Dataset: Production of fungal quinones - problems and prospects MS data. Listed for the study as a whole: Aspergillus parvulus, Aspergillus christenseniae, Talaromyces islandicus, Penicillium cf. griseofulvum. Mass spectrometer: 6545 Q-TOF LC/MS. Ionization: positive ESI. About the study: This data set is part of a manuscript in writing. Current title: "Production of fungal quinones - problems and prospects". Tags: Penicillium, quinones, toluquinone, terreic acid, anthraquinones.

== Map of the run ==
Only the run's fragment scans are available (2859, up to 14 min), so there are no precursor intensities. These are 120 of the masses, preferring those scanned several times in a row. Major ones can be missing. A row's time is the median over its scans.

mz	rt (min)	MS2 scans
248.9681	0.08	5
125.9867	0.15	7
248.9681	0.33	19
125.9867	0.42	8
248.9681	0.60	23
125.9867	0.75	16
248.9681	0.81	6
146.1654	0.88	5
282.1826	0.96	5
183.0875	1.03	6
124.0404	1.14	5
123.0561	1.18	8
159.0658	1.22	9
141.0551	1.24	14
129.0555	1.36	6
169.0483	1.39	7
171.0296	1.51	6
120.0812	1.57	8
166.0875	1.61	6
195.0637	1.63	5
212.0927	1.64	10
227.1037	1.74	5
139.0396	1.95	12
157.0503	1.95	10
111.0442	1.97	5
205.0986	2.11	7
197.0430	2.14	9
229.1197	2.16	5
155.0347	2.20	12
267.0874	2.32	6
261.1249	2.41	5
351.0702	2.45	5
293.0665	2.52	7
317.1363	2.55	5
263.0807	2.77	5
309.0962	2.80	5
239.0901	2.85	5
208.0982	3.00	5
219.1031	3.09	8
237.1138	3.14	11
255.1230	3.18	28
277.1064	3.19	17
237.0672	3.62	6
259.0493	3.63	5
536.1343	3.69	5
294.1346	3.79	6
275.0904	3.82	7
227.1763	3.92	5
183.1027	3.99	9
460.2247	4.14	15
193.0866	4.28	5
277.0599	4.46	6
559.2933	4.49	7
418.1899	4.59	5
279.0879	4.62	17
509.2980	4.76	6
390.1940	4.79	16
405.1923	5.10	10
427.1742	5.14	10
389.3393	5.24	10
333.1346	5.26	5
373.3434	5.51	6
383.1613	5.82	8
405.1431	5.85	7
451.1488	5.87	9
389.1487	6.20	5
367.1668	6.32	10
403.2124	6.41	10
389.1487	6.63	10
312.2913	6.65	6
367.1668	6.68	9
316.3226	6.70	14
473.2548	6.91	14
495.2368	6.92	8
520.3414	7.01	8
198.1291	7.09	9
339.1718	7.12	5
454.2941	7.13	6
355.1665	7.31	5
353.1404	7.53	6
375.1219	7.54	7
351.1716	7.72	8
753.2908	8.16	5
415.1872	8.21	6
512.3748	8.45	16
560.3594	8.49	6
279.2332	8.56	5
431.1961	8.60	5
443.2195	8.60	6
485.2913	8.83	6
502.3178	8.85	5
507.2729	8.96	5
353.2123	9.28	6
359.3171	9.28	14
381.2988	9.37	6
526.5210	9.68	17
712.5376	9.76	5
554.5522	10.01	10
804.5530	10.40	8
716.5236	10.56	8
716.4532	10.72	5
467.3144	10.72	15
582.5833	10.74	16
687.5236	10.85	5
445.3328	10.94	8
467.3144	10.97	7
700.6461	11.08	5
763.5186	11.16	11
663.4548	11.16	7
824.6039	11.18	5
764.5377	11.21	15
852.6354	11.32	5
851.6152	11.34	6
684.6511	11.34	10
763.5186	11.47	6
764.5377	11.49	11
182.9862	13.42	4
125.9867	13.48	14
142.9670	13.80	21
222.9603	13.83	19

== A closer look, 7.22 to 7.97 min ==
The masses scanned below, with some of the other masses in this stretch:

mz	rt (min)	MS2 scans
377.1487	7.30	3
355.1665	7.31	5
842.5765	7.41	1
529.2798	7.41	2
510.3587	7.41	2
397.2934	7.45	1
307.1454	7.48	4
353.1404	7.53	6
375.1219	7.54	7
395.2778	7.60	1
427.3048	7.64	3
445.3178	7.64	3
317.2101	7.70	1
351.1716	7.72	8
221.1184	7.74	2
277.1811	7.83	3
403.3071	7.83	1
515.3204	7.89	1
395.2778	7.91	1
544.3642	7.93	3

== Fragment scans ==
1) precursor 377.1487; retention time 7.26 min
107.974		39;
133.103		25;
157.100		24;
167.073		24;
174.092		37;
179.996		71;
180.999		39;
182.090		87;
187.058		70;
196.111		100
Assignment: [M+Na]+ of C20H22N2O4; best candidate, uncertain: Asperorydine H, CNc1cccc2c1C(=O)C1C3C(O)=C(C(C)=O)C(=O)N3C(C)(C)C1C2. Another ion of the same compound would help confirm this.

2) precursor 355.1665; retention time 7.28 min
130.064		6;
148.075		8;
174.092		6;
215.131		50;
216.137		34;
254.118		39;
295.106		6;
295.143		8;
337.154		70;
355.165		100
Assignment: Appears at about the same time as scan 1, and the two masses fit one molecule, C20H22N2O4, as [M+Na]+ there and [M+H]+ here. Precursor loses H2O to 337.154, C2H4O2 to 295.143. [M+H]+ of C20H22N2O4; best candidate, uncertain: Asperorydine H, CNc1cccc2c1C(=O)C1C3C(O)=C(C(C)=O)C(=O)N3C(C)(C)C1C2.
Ranked candidates for C20H22N2O4 [M+H]+: Asperorydine H, CNc1cccc2c1C(=O)C1C3C(O)=C(C(C)=O)C(=O)N3C(C)(C)C1C2, p=65%; none of these, p=35%

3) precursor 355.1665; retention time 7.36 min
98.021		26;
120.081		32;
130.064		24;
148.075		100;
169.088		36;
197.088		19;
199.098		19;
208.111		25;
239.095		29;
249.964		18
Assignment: Elutes with scan 1, and the two masses fit one molecule, C20H22N2O4, as [M+Na]+ there and [M+H]+ here. That would make the ion C20H23N2O4+.
Ranked candidates for C20H22N2O4 [M+H]+: Asperorydine H, CNc1cccc2c1C(=O)C1C3C(O)=C(C(C)=O)C(=O)N3C(C)(C)C1C2, p=45%; CC(=O)C1=COCC2(O)C3CC4(C(=O)N(C)c5ccccc54)C(CC12)N3, p=4%; none of these, p=51%

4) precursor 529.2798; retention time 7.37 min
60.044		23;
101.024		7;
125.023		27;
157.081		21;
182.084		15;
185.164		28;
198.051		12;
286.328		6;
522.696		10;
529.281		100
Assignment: Low-mass fragments fit 101.024 C4H5O3+, 60.044 C2H6NO+.

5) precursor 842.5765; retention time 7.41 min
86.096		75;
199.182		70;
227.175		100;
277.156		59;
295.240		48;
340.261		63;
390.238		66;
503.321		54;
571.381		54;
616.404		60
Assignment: Ion C45H76N7O8+, likely [M+H]+ of C45H75N7O8; structure open.

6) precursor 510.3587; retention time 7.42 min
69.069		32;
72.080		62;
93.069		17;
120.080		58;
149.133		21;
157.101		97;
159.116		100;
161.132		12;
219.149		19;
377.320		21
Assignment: Low-mass fragments fit 159.116 C12H15+, 157.101 C12H13+, 120.080 C8H10N+, 72.080 C4H10N+, 69.069 C5H9+. Candidate ion formulas, none certain: C32H48NO4+, score 0.52; C25H53NO7P+, score 0.42. The first would be C32H47NO4 as [M+H]+.

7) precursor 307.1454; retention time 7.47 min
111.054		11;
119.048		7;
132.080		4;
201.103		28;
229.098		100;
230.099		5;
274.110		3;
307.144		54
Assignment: Precursor loses C6H6 to 229.098. [M+H]+ of C19H18N2O2; best candidate, uncertain: COc1nc(Cc2ccccc2)c(=O)[nH]c1Cc1ccccc1. Likely class: Diazines.
Ranked candidates for C19H18N2O2 [M+H]+: COc1nc(Cc2ccccc2)c(=O)[nH]c1Cc1ccccc1, p=53%; none of these, p=47%

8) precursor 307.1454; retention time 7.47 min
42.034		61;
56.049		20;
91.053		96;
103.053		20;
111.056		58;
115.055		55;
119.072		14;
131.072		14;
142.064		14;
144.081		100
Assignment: Ion C19H19N2O2+, likely [M+H]+ of C19H18N2O2; structure open.
Ranked candidates for C19H18N2O2 [M+H]+: COc1nc(Cc2ccccc2)c(=O)[nH]c1Cc1ccccc1, p=36%; Cn1c(Cc2ccccc2)c(O)nc(Cc2ccccc2)c1=O (in silico), p=4%; none of these, p=60%

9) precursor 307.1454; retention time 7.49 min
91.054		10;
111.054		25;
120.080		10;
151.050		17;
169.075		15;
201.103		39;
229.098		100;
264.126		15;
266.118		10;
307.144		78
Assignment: Precursor loses C6H6 to 229.098. [M+H]+ of C19H18N2O2; best candidate, uncertain: COc1nc(Cc2ccccc2)c(=O)[nH]c1Cc1ccccc1.
Ranked candidates for C19H18N2O2 [M+H]+: COc1nc(Cc2ccccc2)c(=O)[nH]c1Cc1ccccc1, p=51%; none of these, p=49%

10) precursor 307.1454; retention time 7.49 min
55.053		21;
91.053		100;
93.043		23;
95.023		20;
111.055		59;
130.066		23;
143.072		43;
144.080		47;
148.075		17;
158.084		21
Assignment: Ion C19H19N2O2+, likely [M+H]+ of C19H18N2O2; structure open.
Ranked candidates for C19H18N2O2 [M+H]+: COc1nc(Cc2ccccc2)c(=O)[nH]c1Cc1ccccc1, p=36%; Cn1c(Cc2ccccc2)c(O)nc(Cc2ccccc2)c1=O (in silico), p=4%; none of these, p=60%

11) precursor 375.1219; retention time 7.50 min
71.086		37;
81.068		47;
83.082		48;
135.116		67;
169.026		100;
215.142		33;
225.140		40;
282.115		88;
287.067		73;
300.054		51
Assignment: Low-mass fragments fit 71.086 C5H11+.

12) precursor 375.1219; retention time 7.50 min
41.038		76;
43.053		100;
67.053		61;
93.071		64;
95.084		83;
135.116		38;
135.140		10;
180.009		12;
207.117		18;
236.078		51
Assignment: Ion C21H20NaO5+, likely [M+Na]+ of C21H20O5; structure open. Another ion of the same compound would help confirm this.

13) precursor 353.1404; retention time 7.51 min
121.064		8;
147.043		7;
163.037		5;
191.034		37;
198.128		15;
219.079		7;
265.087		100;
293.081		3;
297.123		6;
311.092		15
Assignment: Comes out with scan 12, and the two masses fit one molecule, C21H20O5, as [M+Na]+ there and [M+H]+ here. So this ion is probably C21H21O5+.

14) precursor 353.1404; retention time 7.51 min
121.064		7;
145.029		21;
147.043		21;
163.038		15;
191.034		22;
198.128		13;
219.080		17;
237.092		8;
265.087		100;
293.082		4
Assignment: Appears at about the same time as scan 12, and together they fit one molecule, C21H20O5, as [M+Na]+ there and [M+H]+ here. So this ion is probably C21H21O5+.

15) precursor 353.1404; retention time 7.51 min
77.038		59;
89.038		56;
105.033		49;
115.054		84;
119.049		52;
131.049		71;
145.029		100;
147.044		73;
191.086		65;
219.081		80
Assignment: Comes out with scan 12, and the two masses fit one molecule, C21H20O5, as [M+Na]+ there and [M+H]+ here. So this ion is probably C21H21O5+.

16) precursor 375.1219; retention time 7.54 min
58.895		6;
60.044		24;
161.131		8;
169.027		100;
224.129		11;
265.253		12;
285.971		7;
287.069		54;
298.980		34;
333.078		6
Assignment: Ion C21H20NaO5+, likely [M+Na]+ of C21H20O5; structure open. This scan alone may not settle the call.

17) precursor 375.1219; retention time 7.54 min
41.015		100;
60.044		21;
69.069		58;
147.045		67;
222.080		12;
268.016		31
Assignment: Tentative composition C21H20NaO5+. This scan alone may not settle the call. Some main peaks are unassigned, so the spectrum may be mixed.

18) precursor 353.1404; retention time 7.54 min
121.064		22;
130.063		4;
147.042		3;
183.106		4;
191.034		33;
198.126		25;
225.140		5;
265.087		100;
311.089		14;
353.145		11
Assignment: Appears at about the same time as scan 12, and the two masses fit one molecule, C21H20O5, as [M+Na]+ there and [M+H]+ here. That would make the ion C21H21O5+.

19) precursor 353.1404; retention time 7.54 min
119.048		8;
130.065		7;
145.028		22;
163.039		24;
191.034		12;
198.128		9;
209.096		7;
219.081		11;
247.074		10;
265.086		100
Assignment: Comes out with scan 12, and together they fit one molecule, C21H20O5, as [M+Na]+ there and [M+H]+ here. The ion is then C21H21O5+.
Ranked candidates for C21H20O5 [M+H]+: Flavipesin A, CCCOC(=O)C1(Cc2ccccc2)OC(=O)C(O)=C1c1ccccc1, p=11%; CC(C)OC(=O)C(Cc1ccccc1)c1c(O)c2ccccc2oc1=O, p=7%; CC(C)OC(=O)C1(Cc2ccccc2)OC(=O)C(O)=C1c1ccccc1 (in silico), p=4%; CC(C)OC(=O)C1(Cc2ccccc2)OC(=O)C(=Cc2ccccc2)O1 (in silico), p=4%; none of these, p=74%

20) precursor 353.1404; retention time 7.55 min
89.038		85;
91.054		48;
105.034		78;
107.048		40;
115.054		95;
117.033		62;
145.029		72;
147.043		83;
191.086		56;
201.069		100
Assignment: Elutes with scan 12, and the two masses fit one molecule, C21H20O5, as [M+Na]+ there and [M+H]+ here. That would make the ion C21H21O5+.

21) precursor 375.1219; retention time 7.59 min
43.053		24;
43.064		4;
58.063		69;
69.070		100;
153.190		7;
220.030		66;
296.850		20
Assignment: Tentative composition C21H20NaO5+. This scan alone may not settle the call.

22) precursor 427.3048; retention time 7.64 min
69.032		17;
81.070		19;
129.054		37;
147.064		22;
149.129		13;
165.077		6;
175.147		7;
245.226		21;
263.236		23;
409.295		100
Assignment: Ion C24H43O6+, likely [M+H]+ of C24H42O6; structure open.
Ranked candidates for C24H42O6 [M+H]+: CCCCCC=CCC=CCCCCCCCC(=O)OCC(O)C1OCC(O)C1O, p=33%; CCCCCCC(O)CC=CCCCCCCCC(=O)OC1COC2C(O)COC12, p=8%; CCCCCC=CCC=CCCCCCCCC(=O)OC(CO)C1OCC(O)C1O, p=5%; none of these, p=54%

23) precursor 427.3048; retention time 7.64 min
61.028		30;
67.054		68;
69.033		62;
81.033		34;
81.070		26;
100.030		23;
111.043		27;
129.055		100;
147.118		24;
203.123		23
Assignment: Ion formula C24H43O6+; adduct and structure open. This scan alone may not settle the call.
Ranked candidates for C24H42O6 [M+H]+: CCCCCC=CCC=CCCCCCCCC(=O)OCC(O)C1OCC(O)C1O, p=11%; CCCCCC=CCC=CCCCCCCCC(=O)OC(CO)C1OCC(O)C1O, p=3%; none of these, p=86%

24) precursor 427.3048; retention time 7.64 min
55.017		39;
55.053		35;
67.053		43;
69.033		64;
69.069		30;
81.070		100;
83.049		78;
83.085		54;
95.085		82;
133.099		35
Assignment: Ion formula C24H43O6+; adduct and structure open.
Ranked candidates for C24H42O6 [M+H]+: CCCCCC=CCC=CCCCCCCCC(=O)OCC(O)C1OCC(O)C1O, p=12%; CCCCCC=CCC=CCCCCCCCC(=O)OC(CO)C1OCC(O)C1O, p=4%; none of these, p=84%

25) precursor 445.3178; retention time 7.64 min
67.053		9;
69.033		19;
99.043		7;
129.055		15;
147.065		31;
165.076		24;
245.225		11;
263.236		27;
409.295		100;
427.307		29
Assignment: Precursor loses 2 H2O to 409.295. Ion C24H45O7+, likely [M+H]+ of C24H44O7; structure open.

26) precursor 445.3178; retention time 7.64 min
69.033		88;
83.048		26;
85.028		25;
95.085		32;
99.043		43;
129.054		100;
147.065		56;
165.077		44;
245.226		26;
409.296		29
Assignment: A weak lead: FA 18:2 ester of mannitol, C24H44O7, [M+H]+.

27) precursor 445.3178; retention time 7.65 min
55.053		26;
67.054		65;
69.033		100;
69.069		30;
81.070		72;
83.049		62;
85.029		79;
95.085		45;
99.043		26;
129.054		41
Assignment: A weak lead: FA 18:2 ester of mannitol, C24H44O7, [M+H]+.

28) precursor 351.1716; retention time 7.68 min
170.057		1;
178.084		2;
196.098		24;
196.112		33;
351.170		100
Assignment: Ion C21H23N2O3+, likely [M+H]+ of C21H22N2O3; structure open.

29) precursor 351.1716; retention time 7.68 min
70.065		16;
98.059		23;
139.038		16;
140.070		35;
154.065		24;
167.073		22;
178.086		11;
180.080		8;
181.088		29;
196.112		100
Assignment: Ion C21H23N2O3+, likely [M+H]+ of C21H22N2O3; structure open.

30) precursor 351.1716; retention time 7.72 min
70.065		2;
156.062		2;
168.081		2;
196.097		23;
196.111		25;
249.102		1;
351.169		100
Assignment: Ion C21H23N2O3+, likely [M+H]+ of C21H22N2O3; structure open.

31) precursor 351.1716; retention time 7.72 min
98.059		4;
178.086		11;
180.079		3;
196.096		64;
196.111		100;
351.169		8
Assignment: Ion C21H23N2O3+, likely [M+H]+ of C21H22N2O3; structure open.

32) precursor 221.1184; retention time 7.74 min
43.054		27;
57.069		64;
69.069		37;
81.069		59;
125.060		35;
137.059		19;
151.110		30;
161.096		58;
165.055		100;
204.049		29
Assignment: Precursor loses C4H8 to 165.055, C2H4O2 to 161.096. Ion C13H17O3+, likely [M+H]+ of C13H16O3; structure open.
Ranked candidates for C13H16O3 [M+H]+: 2-methoxy-5-methyl-6-all-trans-polyprenylbenzoquinone, COC1=CC(=O)C(C)=C(CC=C(C)C)C1=O, p=26%; 4-(3-methyl-2-butenyl) oxy 1-phenyl acetic acid, CC(C)=CCOc1ccc(CC(=O)O)cc1, p=5%; COC1=C(CC=C(C)C)C(=O)C=C(C)C1=O, p=4%; none of these, p=65%

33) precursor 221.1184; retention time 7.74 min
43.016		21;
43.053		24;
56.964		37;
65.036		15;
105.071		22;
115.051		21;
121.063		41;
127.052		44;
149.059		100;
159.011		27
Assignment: Tentative composition C13H17O3+. Some main peaks are unassigned, so the spectrum may be mixed.

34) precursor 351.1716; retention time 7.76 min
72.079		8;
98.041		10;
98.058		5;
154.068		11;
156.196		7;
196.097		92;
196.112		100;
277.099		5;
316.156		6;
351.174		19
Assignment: Ion C21H23N2O3+, likely [M+H]+ of C21H22N2O3; structure open. This scan alone may not settle the call.

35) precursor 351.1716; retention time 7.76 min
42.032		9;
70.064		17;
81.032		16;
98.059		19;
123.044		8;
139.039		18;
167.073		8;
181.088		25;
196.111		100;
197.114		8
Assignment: Tentative composition C21H23N2O3+. This scan alone may not settle the call.

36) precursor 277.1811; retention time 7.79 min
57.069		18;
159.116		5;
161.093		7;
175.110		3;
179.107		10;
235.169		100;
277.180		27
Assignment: Precursor loses C2H2O to 235.169. Tentatively (2,6-ditert-butyl-4-formylphenyl) acetate, CC(=O)Oc1c(C(C)(C)C)cc(C=O)cc1C(C)(C)C or a related isomer (C17H24O3, [M+H]+).
Ranked candidates for C17H24O3 [M+H]+: (2,6-ditert-butyl-4-formylphenyl) acetate, CC(=O)Oc1c(C(C)(C)C)cc(C=O)cc1C(C)(C)C, p=38%; (2,4-ditert-butyl-6-formylphenyl) acetate, CC(=O)Oc1c(C=O)cc(C(C)(C)C)cc1C(C)(C)C, p=5%; (3,6-ditert-butyl-2-formylphenyl) acetate, CC(=O)Oc1c(C(C)(C)C)ccc(C(C)(C)C)c1C=O, p=3%; CC(=O)OC=C1C=C(C(C)(C)C)C(=O)C(C(C)(C)C)=C1, p=3%; none of these, p=51%

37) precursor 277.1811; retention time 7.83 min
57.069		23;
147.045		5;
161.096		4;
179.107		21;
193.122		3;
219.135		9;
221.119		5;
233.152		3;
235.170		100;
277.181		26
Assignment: Precursor loses C2H2O to 235.170. Tentatively (2,6-ditert-butyl-4-formylphenyl) acetate, CC(=O)Oc1c(C(C)(C)C)cc(C=O)cc1C(C)(C)C or a related isomer (C17H24O3, [M+H]+).
Ranked candidates for C17H24O3 [M+H]+: (2,6-ditert-butyl-4-formylphenyl) acetate, CC(=O)Oc1c(C(C)(C)C)cc(C=O)cc1C(C)(C)C, p=38%; (2,4-ditert-butyl-6-formylphenyl) acetate, CC(=O)Oc1c(C=O)cc(C(C)(C)C)cc1C(C)(C)C, p=5%; (3,6-ditert-butyl-2-formylphenyl) acetate, CC(=O)Oc1c(C(C)(C)C)ccc(C(C)(C)C)c1C=O, p=3%; CC(=O)OC=C1C=C(C(C)(C)C)C(=O)C(C(C)(C)C)=C1, p=3%; none of these, p=51%

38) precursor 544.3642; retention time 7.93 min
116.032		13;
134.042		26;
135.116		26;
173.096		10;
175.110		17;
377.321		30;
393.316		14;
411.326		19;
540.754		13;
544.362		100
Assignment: Tentative composition C32H50NO6+. This scan alone may not settle the call.

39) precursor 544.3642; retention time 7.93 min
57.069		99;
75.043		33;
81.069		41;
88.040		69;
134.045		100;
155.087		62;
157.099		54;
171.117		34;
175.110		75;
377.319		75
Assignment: Ion C32H50NO6+, likely [M+H]+ of C32H49NO6; structure open. This scan alone may not settle the call.

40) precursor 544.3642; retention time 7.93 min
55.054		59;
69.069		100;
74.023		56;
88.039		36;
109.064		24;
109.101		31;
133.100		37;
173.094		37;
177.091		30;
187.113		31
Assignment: Ion C32H50NO6+, likely [M+H]+ of C32H49NO6; structure open. This scan alone may not settle the call.

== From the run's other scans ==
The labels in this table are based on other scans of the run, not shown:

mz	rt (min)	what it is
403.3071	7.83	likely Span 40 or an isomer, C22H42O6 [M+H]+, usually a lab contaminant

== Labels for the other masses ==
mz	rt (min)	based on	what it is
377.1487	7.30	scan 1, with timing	probably [M+Na]+ of the molecule that gives 355.1665 (tentatively Asperorydine H)
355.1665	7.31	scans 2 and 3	tentatively Asperorydine H, C20H22N2O4 [M+H]+
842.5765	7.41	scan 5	probably C45H75N7O8 [M+H]+
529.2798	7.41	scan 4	unassigned
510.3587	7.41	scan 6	unassigned
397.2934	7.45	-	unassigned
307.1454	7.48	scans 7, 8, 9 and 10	tentatively COc1nc(Cc2ccccc2)c(=O)[nH]c1Cc1ccccc1, C19H18N2O2 [M+H]+
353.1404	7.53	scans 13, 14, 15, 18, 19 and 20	probably C21H20O5 [M+H]+
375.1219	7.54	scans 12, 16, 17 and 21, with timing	probably [M+Na]+ of the molecule that gives 353.1404 (C21H20O5)
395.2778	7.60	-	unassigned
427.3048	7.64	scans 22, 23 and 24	probably C24H42O6 [M+H]+
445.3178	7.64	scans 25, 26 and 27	tentatively FA 18:2 ester of mannitol, C24H44O7 [M+H]+
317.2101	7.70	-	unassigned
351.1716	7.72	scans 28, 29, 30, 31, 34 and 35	probably C21H22N2O3 [M+H]+
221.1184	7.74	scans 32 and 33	probably C13H16O3 [M+H]+
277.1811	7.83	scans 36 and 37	tentatively (2,6-ditert-butyl-4-formylphenyl) acetate or an isomer, C17H24O3 [M+H]+, usually a lab contaminant
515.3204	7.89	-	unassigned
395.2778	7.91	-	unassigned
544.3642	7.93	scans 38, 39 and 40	probably C32H49NO6 [M+H]+

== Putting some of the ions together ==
- At 7.31 min, 2 masses probably come from one molecule, tentatively Asperorydine H (C20H22N2O4): 355.1665 [M+H]+ and 377.1487 [M+Na]+.
- At 7.53 min, 2 masses probably come from one molecule, C21H20O5: 353.1404 [M+H]+ and 375.1219 [M+Na]+.